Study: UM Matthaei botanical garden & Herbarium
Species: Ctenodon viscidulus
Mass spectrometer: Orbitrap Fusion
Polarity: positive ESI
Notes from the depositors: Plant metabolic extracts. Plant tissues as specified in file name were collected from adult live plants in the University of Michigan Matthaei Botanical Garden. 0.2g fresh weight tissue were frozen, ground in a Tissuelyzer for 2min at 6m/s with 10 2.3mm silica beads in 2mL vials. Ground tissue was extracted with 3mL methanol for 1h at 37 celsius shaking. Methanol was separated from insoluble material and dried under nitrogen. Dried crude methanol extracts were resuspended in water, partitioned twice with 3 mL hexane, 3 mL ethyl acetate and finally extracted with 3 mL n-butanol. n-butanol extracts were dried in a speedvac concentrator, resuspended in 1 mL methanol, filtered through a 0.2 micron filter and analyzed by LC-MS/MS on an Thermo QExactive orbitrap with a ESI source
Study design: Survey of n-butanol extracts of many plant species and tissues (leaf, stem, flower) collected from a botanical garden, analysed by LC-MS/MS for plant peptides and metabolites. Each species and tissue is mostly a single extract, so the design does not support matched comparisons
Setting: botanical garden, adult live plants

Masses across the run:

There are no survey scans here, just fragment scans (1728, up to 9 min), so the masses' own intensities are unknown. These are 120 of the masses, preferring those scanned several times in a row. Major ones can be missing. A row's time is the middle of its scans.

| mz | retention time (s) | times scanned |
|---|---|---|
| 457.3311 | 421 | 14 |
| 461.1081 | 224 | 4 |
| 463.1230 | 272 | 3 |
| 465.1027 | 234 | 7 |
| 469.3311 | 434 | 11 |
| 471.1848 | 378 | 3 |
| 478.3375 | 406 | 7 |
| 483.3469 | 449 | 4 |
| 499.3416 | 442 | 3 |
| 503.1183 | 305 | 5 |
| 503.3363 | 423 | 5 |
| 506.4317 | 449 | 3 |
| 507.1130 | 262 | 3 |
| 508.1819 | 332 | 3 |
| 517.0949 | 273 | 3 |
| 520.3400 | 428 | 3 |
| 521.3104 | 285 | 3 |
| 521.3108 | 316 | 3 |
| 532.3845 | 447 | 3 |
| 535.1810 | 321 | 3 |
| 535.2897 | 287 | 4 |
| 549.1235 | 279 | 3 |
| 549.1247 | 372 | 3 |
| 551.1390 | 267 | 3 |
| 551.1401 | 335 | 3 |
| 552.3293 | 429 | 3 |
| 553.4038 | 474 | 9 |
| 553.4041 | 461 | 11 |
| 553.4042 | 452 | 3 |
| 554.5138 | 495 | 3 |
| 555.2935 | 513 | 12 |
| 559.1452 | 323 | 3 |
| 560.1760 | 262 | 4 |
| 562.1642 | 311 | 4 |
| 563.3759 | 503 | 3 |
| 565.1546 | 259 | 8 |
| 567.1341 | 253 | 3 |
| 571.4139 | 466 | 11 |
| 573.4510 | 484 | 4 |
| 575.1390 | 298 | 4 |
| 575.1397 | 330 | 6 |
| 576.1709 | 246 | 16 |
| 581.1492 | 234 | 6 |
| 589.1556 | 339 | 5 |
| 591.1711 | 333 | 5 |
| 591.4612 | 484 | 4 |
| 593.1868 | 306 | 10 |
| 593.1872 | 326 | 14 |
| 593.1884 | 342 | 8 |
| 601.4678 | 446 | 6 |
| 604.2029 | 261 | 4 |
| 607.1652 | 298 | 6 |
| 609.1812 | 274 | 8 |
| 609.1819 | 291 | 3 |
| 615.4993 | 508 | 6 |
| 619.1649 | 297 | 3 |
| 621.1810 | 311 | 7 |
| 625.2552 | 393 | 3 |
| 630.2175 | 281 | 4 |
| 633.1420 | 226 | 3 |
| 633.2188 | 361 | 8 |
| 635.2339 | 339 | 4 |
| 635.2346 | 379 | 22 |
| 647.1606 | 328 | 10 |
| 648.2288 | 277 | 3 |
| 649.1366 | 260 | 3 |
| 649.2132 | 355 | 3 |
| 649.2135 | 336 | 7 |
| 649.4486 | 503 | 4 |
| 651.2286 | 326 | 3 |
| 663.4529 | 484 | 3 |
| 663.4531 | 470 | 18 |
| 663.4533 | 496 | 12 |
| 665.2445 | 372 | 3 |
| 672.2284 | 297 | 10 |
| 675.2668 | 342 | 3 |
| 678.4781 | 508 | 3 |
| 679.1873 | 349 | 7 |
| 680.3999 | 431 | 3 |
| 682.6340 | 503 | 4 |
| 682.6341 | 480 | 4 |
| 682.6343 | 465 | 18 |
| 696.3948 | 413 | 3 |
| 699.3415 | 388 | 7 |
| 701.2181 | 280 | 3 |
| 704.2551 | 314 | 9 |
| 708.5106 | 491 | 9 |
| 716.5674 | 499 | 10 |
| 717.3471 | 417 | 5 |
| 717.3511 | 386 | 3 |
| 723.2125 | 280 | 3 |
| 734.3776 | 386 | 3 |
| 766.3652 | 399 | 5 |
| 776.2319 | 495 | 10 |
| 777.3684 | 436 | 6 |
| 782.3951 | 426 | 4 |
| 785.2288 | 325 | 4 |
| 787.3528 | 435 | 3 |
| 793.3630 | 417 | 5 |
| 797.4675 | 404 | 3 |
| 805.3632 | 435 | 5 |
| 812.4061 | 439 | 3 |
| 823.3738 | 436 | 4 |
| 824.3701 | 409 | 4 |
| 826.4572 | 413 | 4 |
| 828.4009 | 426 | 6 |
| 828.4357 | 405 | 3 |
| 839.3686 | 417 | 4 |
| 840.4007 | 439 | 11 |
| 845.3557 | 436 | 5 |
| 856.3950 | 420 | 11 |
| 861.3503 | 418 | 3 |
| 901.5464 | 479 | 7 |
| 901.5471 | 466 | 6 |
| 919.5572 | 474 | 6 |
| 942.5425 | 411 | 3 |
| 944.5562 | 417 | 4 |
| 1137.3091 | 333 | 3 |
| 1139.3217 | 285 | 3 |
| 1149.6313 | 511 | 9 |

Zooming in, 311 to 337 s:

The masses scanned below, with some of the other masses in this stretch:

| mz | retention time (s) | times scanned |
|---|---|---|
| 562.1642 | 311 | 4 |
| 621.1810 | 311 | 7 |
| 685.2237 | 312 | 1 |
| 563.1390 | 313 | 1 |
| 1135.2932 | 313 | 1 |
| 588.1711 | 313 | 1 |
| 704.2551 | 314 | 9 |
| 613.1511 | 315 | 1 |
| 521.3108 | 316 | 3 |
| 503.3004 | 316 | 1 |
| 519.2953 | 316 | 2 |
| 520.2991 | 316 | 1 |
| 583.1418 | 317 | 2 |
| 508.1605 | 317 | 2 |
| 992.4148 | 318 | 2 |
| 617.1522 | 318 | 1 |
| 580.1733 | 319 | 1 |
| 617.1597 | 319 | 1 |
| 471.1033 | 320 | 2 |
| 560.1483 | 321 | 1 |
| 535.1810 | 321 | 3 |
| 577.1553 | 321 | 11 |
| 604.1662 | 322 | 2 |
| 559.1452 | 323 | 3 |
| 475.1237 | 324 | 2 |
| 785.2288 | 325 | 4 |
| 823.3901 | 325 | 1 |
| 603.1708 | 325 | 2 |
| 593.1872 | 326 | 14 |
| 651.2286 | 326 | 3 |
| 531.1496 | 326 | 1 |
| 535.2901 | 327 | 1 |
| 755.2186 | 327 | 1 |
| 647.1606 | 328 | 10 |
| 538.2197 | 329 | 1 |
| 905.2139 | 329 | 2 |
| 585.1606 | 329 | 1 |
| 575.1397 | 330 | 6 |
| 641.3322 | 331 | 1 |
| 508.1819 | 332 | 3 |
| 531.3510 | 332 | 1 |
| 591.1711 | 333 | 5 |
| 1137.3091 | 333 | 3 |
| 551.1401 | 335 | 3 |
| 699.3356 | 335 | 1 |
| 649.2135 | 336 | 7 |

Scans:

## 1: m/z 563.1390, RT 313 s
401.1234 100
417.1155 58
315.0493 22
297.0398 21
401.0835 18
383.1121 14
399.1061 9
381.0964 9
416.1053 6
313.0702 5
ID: Tentative composition C26H27O14+.
Assigned peaks: 401.1234: C21H21O8+; 399.1061: C21H19O8+; 383.1121: C21H19O7+; 381.0964: C21H17O7+; 315.0493: C16H11O7+; 313.0702: C17H13O6+; 297.0398: C16H9O6+

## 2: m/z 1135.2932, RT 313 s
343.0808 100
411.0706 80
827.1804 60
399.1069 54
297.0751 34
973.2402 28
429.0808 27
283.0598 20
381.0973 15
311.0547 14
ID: Tentative composition C54H55O27+.
Assigned peaks: 973.2402: C48H45O22+; 827.1804: C42H35O18+; 429.0808: C21H17O10+; 411.0706: C21H15O9+; 399.1069: C21H19O8+; 381.0973: C21H17O7+; 343.0808: C18H15O7+; 311.0547: C17H11O6+; 297.0751: C17H13O5+; 283.0598: C16H11O5+

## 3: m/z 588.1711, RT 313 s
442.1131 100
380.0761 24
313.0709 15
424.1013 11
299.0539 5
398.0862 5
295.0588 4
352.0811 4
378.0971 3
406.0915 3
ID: Tentative composition C28H30NO13+.
Assigned peaks: 442.1131: C22H20NO9+; 424.1013: C22H18NO8+; 398.0862: C20H16NO8+; 380.0761: C20H14NO7+; 352.0811: C19H14NO6+; 313.0709: C17H13O6+; 299.0539: C16H11O6+

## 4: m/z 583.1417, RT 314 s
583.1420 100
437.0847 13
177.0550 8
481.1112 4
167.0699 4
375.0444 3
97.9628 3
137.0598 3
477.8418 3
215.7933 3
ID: Tentative composition C27H28NaO13+.
Assigned peaks: 583.1420: C27H28NaO13+ (precursor); 437.0847: C21H18NaO9+; 177.0550: C10H9O3+; 167.0699: C9H11O3+; 137.0598: C8H9O2+
Ranked candidates for C27H28O13 [M+Na]+: cassiaoccidentalin A, CC1OC(c2c(O)cc3oc(-c4ccc(O)cc4)cc(=O)c3c2O)C(OC2OC(C)C(O)C(O)C2O)C(=O)C1O (0.13); CC1OC(c2c(O)cc(O)c3c(=O)cc(-c4ccc(O)cc4)oc23)C(OC2OC(C)C(O)C(O)C2O)C(=O)C1O (0.06); Apimaysin, CC1OC(c2c(O)cc3oc(-c4ccc(O)cc4)cc(=O)c3c2O)C(OC2OC(C)C(O)C(O)C2O)C(O)C1=O (0.06); not listed (0.75)

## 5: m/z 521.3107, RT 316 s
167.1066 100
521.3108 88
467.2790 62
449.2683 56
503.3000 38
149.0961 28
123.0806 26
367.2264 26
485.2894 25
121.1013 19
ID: Ion formula C29H45O8+; adduct and structure open.
Assigned peaks: 521.3108: C29H45O8+ (precursor); 503.3000: C29H43O7+ (H2O lost); 485.2894: C29H41O6+ (2 H2O lost); 467.2790: C29H39O5+ (3 H2O lost); 449.2683: C29H37O4+; 167.1066: C10H15O2+; 149.0961: C10H13O+; 123.0806: C8H11O+; 121.1013: C9H13+

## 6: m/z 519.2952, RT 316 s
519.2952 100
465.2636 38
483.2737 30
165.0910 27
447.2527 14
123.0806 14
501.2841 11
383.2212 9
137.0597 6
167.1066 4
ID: Ion formula C29H43O8+; adduct and structure open.
Assigned peaks: 519.2952: C29H43O8+ (precursor); 501.2841: C29H41O7+ (H2O lost); 483.2737: C29H39O6+ (2 H2O lost); 465.2636: C29H37O5+ (3 H2O lost); 447.2527: C29H35O4+; 383.2212: C24H31O4+; 167.1066: C10H15O2+; 165.0910: C10H13O2+; 137.0597: C8H9O2+; 123.0806: C8H11O+

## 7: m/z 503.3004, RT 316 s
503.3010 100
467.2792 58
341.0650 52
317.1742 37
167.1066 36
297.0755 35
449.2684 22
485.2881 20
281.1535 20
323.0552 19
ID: Tentative composition C29H43O7+.
Assigned peaks: 503.3010: C29H43O7+ (precursor); 485.2881: C29H41O6+ (H2O lost); 467.2792: C29H39O5+ (2 H2O lost); 449.2684: C29H37O4+ (3 H2O lost); 317.1742: C19H25O4+; 281.1535: C19H21O2+; 167.1066: C10H15O2+

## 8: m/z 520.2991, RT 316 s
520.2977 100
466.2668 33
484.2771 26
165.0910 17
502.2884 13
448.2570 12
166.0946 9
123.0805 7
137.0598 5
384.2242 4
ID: Ion formula C29H43O8+; adduct and structure open. What was isolated is the M+1 isotope of that ion.

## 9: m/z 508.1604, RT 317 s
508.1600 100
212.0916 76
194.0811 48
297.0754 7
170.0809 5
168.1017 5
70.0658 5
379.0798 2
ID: Tentative composition C27H26NO9+.
Assigned peaks: 508.1600: C27H26NO9+ (precursor); 297.0754: C17H13O5+; 212.0916: C10H14NO4+; 194.0811: C10H12NO3+; 170.0809: C8H12NO3+; 168.1017: C9H14NO2+; 70.0658: C4H8N+

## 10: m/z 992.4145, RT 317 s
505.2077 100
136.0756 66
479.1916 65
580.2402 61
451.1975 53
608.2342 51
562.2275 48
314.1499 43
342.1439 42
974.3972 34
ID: [M+H]+ of Legumenin (C50H57N9O13); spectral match. CC(C)C1NC(=O)C2NC(=O)C(Cc3ccc(O)cc3)NC(=O)C3CCCN3C(=O)C3CC(Oc4ccc(cc4)CC(NC1=O)C(=O)NC(C(C)O)C(=O)NC(C(=O)O)Cc1cn2c2ccccc12)C(=O)N3.
Assigned peaks: 314.1499: C17H20N3O3+; 136.0756: C8H10NO+ tyrosine immonium

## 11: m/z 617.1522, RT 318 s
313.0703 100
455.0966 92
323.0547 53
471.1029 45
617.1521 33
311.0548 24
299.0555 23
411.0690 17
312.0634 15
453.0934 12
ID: Not annotated.

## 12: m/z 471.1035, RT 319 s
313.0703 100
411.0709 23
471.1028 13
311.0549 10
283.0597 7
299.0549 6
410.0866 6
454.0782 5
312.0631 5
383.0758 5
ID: Candidate ion formulas, none certain: C22H19N2O10+, score 0.76; C14H25N4O10P2+, score 0.11; C14H23N4O12S+, score 0.09. Under C22H19N2O10+: fragment formulas: 454.0782 C22H16NO10+, 411.0709 C21H15O9+, 410.0866 C21H16NO8+, 383.0758 C20H15O8+, 313.0703 C17H13O6+, 311.0549 C17H11O6+, 299.0549 C16H11O6+, 283.0597 C16H11O5+.

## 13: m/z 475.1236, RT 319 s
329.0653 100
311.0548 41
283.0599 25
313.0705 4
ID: Ion formula C23H23O11+; adduct and structure open.
Assigned peaks: 329.0653: C17H13O7+; 313.0705: C17H13O6+; 311.0548: C17H11O6+; 283.0599: C16H11O5+

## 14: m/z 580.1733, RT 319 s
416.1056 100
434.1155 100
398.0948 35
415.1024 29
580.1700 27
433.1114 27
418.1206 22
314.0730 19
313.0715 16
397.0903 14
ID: Mass differences fit C6H10O4 to 434.1155, C6H10O5 to 418.1206.

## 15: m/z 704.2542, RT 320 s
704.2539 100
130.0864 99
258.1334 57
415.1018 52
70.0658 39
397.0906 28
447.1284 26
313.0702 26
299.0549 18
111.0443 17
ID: Candidate ion formulas, none certain: C34H42NO15+, score 0.66. Under C34H42NO15+: peaks explained: 447.1284 C22H23O10+, 415.1018 C21H19O9+, 397.0906 C21H17O8+, 313.0702 C17H13O6+, 299.0549 C16H11O6+, 258.1334 C12H20NO5+, 111.0443 C6H7O2+.

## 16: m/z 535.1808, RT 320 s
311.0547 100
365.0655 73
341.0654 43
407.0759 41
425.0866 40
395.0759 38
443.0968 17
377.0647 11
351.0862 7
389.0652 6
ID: Tentative composition C26H31O12+. A better scan would help confirm this. Much of the strong signal is not assigned to this ion.

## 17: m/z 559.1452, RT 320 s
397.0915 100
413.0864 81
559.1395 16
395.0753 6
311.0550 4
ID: Tentative composition C27H27O13+. Likely class: Flavonoids.
Assigned peaks: 559.1395: C27H27O13+ (precursor); 413.0864: C21H17O9+; 397.0915: C21H17O8+; 395.0753: C21H15O8+

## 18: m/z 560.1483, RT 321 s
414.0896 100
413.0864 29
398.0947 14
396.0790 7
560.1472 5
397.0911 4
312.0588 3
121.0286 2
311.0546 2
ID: Tentative composition C27H27O13+. What was isolated is the M+1 isotope of that ion.

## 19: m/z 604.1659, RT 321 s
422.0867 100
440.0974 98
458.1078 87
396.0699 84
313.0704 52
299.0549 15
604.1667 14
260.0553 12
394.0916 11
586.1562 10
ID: The ion is best explained as C28H30NO14+.
Assigned peaks: 604.1667: C28H30NO14+ (precursor); 586.1562: C28H28NO13+ (H2O lost); 458.1078: C22H20NO10+; 440.0974: C22H18NO9+; 422.0867: C22H16NO8+; 394.0916: C21H16NO7+; 313.0704: C17H13O6+; 299.0549: C16H11O6+; 260.0553: C13H10NO5+

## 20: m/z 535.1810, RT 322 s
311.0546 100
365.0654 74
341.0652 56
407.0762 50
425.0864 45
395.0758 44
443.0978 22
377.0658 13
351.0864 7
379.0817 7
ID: Tentative composition C26H31O12+. A better scan would help confirm this. Much of the strong signal is not assigned to this ion.

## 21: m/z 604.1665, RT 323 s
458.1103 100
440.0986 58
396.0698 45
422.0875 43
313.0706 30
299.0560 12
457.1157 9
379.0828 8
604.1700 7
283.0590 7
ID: Mass differences fit C6H10O4 to 458.1103. Candidate ion formulas, none certain: C28H30NO14+, score 0.82. Under C28H30NO14+: assigned product ions: 458.1103 C22H20NO10+, 440.0986 C22H18NO9+, 422.0875 C22H16NO8+, 379.0828 C21H15O7+, 313.0706 C17H13O6+, 299.0560 C16H11O6+, 283.0590 C16H11O5+.

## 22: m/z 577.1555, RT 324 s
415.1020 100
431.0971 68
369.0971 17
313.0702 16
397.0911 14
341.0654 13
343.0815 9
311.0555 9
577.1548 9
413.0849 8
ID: Likely formula C27H28O14 ([M+H]+, ion C27H29O14+). Likely class: Flavonoids.
Assigned peaks: 577.1548: C27H29O14+ (precursor); 431.0971: C21H19O10+; 415.1020: C21H19O9+; 397.0911: C21H17O8+; 369.0971: C20H17O7+; 343.0815: C18H15O7+; 341.0654: C18H13O7+; 313.0702: C17H13O6+; 311.0555: C17H11O6+

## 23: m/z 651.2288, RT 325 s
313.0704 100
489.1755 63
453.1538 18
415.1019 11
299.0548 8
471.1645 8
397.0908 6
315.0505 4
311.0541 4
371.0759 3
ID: Likely formula C31H38O15 ([M+H]+, ion C31H39O15+). Likely class: Flavonoids.
Assigned peaks: 489.1755: C25H29O10+; 471.1645: C25H27O9+; 453.1538: C25H25O8+; 415.1019: C21H19O9+; 397.0908: C21H17O8+; 315.0505: C16H11O7+; 313.0704: C17H13O6+; 299.0548: C16H11O6+

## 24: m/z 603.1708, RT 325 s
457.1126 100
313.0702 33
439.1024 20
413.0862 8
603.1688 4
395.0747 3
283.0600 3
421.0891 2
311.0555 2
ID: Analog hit: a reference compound | CC1OC(c2c(O)cc3oc(-c4ccc(O)cc4)cc(=O)c3c2O)C(OC2OC(C)C(O)C(O)C2O)C(O)C1=O | [M+H]+ | delta +42.0106 | +C2H2O. Ion C29H31O14+, neutral C29H30O14. Treat the relationship as a lead only.
Assigned peaks: 603.1688: C29H31O14+ (precursor); 457.1126: C23H21O10+; 439.1024: C23H19O9+; 413.0862: C21H17O9+; 395.0747: C21H15O8+; 313.0702: C17H13O6+; 311.0555: C17H11O6+; 283.0600: C16H11O5+

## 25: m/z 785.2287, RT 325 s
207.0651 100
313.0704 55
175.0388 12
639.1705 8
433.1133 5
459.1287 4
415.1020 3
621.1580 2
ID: Likely formula C38H40O18 ([M+H]+, ion C38H41O18+). Likely class: Flavonoids.
Assigned peaks: 639.1705: C32H31O14+; 459.1287: C23H23O10+; 433.1133: C21H21O10+; 313.0704: C17H13O6+; 207.0651: C11H11O4+; 175.0388: C10H7O3+

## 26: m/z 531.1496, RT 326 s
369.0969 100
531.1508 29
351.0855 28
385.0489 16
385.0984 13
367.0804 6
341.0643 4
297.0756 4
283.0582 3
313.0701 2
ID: Tentative composition C26H27O12+.
Assigned peaks: 531.1508: C26H27O12+ (precursor); 369.0969: C20H17O7+; 367.0804: C20H15O7+; 351.0855: C20H15O6+; 341.0643: C18H13O7+
Ranked candidates for C26H26O12 [M+H]+: COc1cc(C2=C(OC3OC(CO)C(O)C(O)C3O)C3=CC(C(C)=O)Oc4cc(O)cc(c43)O2)ccc1O (0.16); not listed (0.84)

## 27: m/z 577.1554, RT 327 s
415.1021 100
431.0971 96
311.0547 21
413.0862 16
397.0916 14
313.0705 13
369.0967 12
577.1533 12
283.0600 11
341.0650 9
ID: Likely formula C27H28O14 ([M+H]+, ion C27H29O14+). Likely class: Flavonoids.
Assigned peaks: 577.1533: C27H29O14+ (precursor); 431.0971: C21H19O10+; 415.1021: C21H19O9+; 413.0862: C21H17O9+; 397.0916: C21H17O8+; 369.0967: C20H17O7+; 341.0650: C18H13O7+; 313.0705: C17H13O6+; 311.0547: C17H11O6+; 283.0600: C16H11O5+

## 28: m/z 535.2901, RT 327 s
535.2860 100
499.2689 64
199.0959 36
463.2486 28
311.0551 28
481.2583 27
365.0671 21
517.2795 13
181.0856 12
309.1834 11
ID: Mass differences fit H2O to 517.2795, 2 H2O to 499.2689, 3 H2O to 481.2583.

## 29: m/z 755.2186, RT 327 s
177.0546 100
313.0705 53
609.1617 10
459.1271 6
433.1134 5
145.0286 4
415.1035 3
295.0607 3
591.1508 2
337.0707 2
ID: Likely formula C37H38O17 ([M+H]+, ion C37H39O17+). Likely class: Flavonoids.
Assigned peaks: 609.1617: C31H29O13+; 459.1271: C23H23O10+; 433.1134: C21H21O10+; 313.0705: C17H13O6+; 177.0546: C10H9O3+; 145.0286: C9H5O2+
Ranked candidates for C37H38O17 [M+H]+: COc1cc(C=CC(=O)OCC2OC(c3c(O)cc4oc(-c5ccc(O)cc5)cc(=O)c4c3O)C(OC3OC(C)C(O)C(O)C3O)C(O)C2O)ccc1O (in silico) (0.09); COc1cc(C=CC(=O)OCC2OC(c3c(O)cc(O)c4c(=O)cc(-c5ccc(O)cc5)oc34)C(OC3OC(C)C(O)C(O)C3O)C(O)C2O)ccc1O (in silico) (0.06); not listed (0.85)

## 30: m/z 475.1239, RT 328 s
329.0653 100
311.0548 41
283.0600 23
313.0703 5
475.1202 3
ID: Ion formula C23H23O11+; adduct and structure open.
Assigned peaks: 475.1202: C23H23O11+ (precursor); 329.0653: C17H13O7+; 313.0703: C17H13O6+; 311.0548: C17H11O6+; 283.0600: C16H11O5+

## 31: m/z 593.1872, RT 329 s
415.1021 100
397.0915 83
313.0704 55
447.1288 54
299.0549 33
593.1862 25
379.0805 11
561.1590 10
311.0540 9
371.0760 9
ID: Ion formula C28H33O14+; adduct and structure open.
Assigned peaks: 593.1862: C28H33O14+ (precursor); 561.1590: C27H29O13+ (CH4O lost); 447.1288: C22H23O10+; 415.1021: C21H19O9+; 397.0915: C21H17O8+; 371.0760: C19H15O8+; 313.0704: C17H13O6+; 311.0540: C17H11O6+; 299.0549: C16H11O6+

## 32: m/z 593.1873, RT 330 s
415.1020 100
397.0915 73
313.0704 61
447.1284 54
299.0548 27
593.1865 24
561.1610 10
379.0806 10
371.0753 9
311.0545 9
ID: Likely formula C28H32O14 ([M+H]+, ion C28H33O14+).
Assigned peaks: 593.1865: C28H33O14+ (precursor); 561.1610: C27H29O13+ (CH4O lost); 447.1284: C22H23O10+; 415.1020: C21H19O9+; 397.0915: C21H17O8+; 371.0753: C19H15O8+; 313.0704: C17H13O6+; 311.0545: C17H11O6+; 299.0548: C16H11O6+

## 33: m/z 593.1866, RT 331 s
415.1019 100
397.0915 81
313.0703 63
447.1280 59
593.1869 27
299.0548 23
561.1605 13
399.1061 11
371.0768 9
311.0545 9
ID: Likely formula C28H32O14 ([M+H]+, ion C28H33O14+).
Assigned peaks: 593.1869: C28H33O14+ (precursor); 561.1605: C27H29O13+ (CH4O lost); 447.1280: C22H23O10+; 415.1019: C21H19O9+; 399.1061: C21H19O8+; 397.0915: C21H17O8+; 371.0768: C19H15O8+; 313.0703: C17H13O6+; 311.0545: C17H11O6+; 299.0548: C16H11O6+

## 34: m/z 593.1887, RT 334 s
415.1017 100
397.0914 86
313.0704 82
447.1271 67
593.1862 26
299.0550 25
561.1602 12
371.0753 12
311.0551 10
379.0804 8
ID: Likely formula C28H32O14 ([M+H]+, ion C28H33O14+).
Assigned peaks: 593.1862: C28H33O14+ (precursor); 561.1602: C27H29O13+ (CH4O lost); 447.1271: C22H23O10+; 415.1017: C21H19O9+; 397.0914: C21H17O8+; 371.0753: C19H15O8+; 313.0704: C17H13O6+; 311.0551: C17H11O6+; 299.0550: C16H11O6+

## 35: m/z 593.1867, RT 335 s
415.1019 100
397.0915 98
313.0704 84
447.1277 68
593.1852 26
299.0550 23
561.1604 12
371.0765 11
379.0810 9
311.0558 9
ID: Likely formula C28H32O14 ([M+H]+, ion C28H33O14+).
Assigned peaks: 593.1852: C28H33O14+ (precursor); 561.1604: C27H29O13+ (CH4O lost); 447.1277: C22H23O10+; 415.1019: C21H19O9+; 397.0915: C21H17O8+; 371.0765: C19H15O8+; 313.0704: C17H13O6+; 311.0558: C17H11O6+; 299.0550: C16H11O6+

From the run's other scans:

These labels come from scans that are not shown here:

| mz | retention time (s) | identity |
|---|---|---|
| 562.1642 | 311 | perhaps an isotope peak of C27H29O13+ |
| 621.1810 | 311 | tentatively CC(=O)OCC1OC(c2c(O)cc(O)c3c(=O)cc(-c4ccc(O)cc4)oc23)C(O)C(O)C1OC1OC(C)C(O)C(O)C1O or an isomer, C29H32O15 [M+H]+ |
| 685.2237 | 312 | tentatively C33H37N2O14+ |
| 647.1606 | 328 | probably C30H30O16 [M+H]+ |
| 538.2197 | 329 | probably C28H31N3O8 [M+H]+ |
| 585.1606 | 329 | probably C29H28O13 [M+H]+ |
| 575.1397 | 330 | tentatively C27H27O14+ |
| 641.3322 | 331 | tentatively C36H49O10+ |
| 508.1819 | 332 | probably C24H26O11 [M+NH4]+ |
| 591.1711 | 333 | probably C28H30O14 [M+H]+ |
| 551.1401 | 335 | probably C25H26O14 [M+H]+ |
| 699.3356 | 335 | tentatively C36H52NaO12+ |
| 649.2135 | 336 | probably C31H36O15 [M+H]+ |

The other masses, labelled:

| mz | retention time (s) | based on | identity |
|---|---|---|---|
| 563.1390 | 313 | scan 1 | tentatively C26H27O14+ |
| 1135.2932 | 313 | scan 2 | tentatively C54H55O27+ |
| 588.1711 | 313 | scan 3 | tentatively C28H30NO13+ |
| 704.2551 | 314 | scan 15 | unassigned |
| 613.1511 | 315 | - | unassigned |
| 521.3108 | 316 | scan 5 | C29H45O8+ |
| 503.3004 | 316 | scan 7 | tentatively C29H43O7+ |
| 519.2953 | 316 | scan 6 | C29H43O8+ |
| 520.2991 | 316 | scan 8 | perhaps an isotope peak of C29H43O8+ |
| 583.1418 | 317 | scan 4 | tentatively C27H28NaO13+ |
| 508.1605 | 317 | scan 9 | tentatively C27H26NO9+ |
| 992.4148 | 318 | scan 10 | putatively Legumenin, C50H57N9O13 [M+H]+ |
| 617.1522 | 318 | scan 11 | unassigned |
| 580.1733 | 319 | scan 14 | unassigned |
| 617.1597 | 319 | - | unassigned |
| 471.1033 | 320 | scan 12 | unassigned |
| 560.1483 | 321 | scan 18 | perhaps an isotope peak of C27H27O13+ |
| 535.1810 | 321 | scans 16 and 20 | tentatively C26H31O12+ (the spectrum may be mixed) |
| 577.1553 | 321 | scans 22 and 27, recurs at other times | probably C27H28O14 [M+H]+ (perhaps background, or a peak's tail) |
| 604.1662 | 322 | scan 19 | C28H30NO14+ |
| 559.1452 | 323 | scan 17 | tentatively C27H27O13+ |
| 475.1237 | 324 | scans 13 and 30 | C23H23O11+ |
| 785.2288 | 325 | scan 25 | probably C38H40O18 [M+H]+ |
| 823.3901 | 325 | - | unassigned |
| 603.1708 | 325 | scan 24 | probably C29H30O14 [M+H]+ |
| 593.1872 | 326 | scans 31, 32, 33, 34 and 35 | probably C28H32O14 [M+H]+ |
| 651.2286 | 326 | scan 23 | probably C31H38O15 [M+H]+ |
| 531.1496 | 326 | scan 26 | tentatively C26H27O12+ |
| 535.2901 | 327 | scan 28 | unassigned |
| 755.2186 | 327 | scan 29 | probably C37H38O17 [M+H]+ |
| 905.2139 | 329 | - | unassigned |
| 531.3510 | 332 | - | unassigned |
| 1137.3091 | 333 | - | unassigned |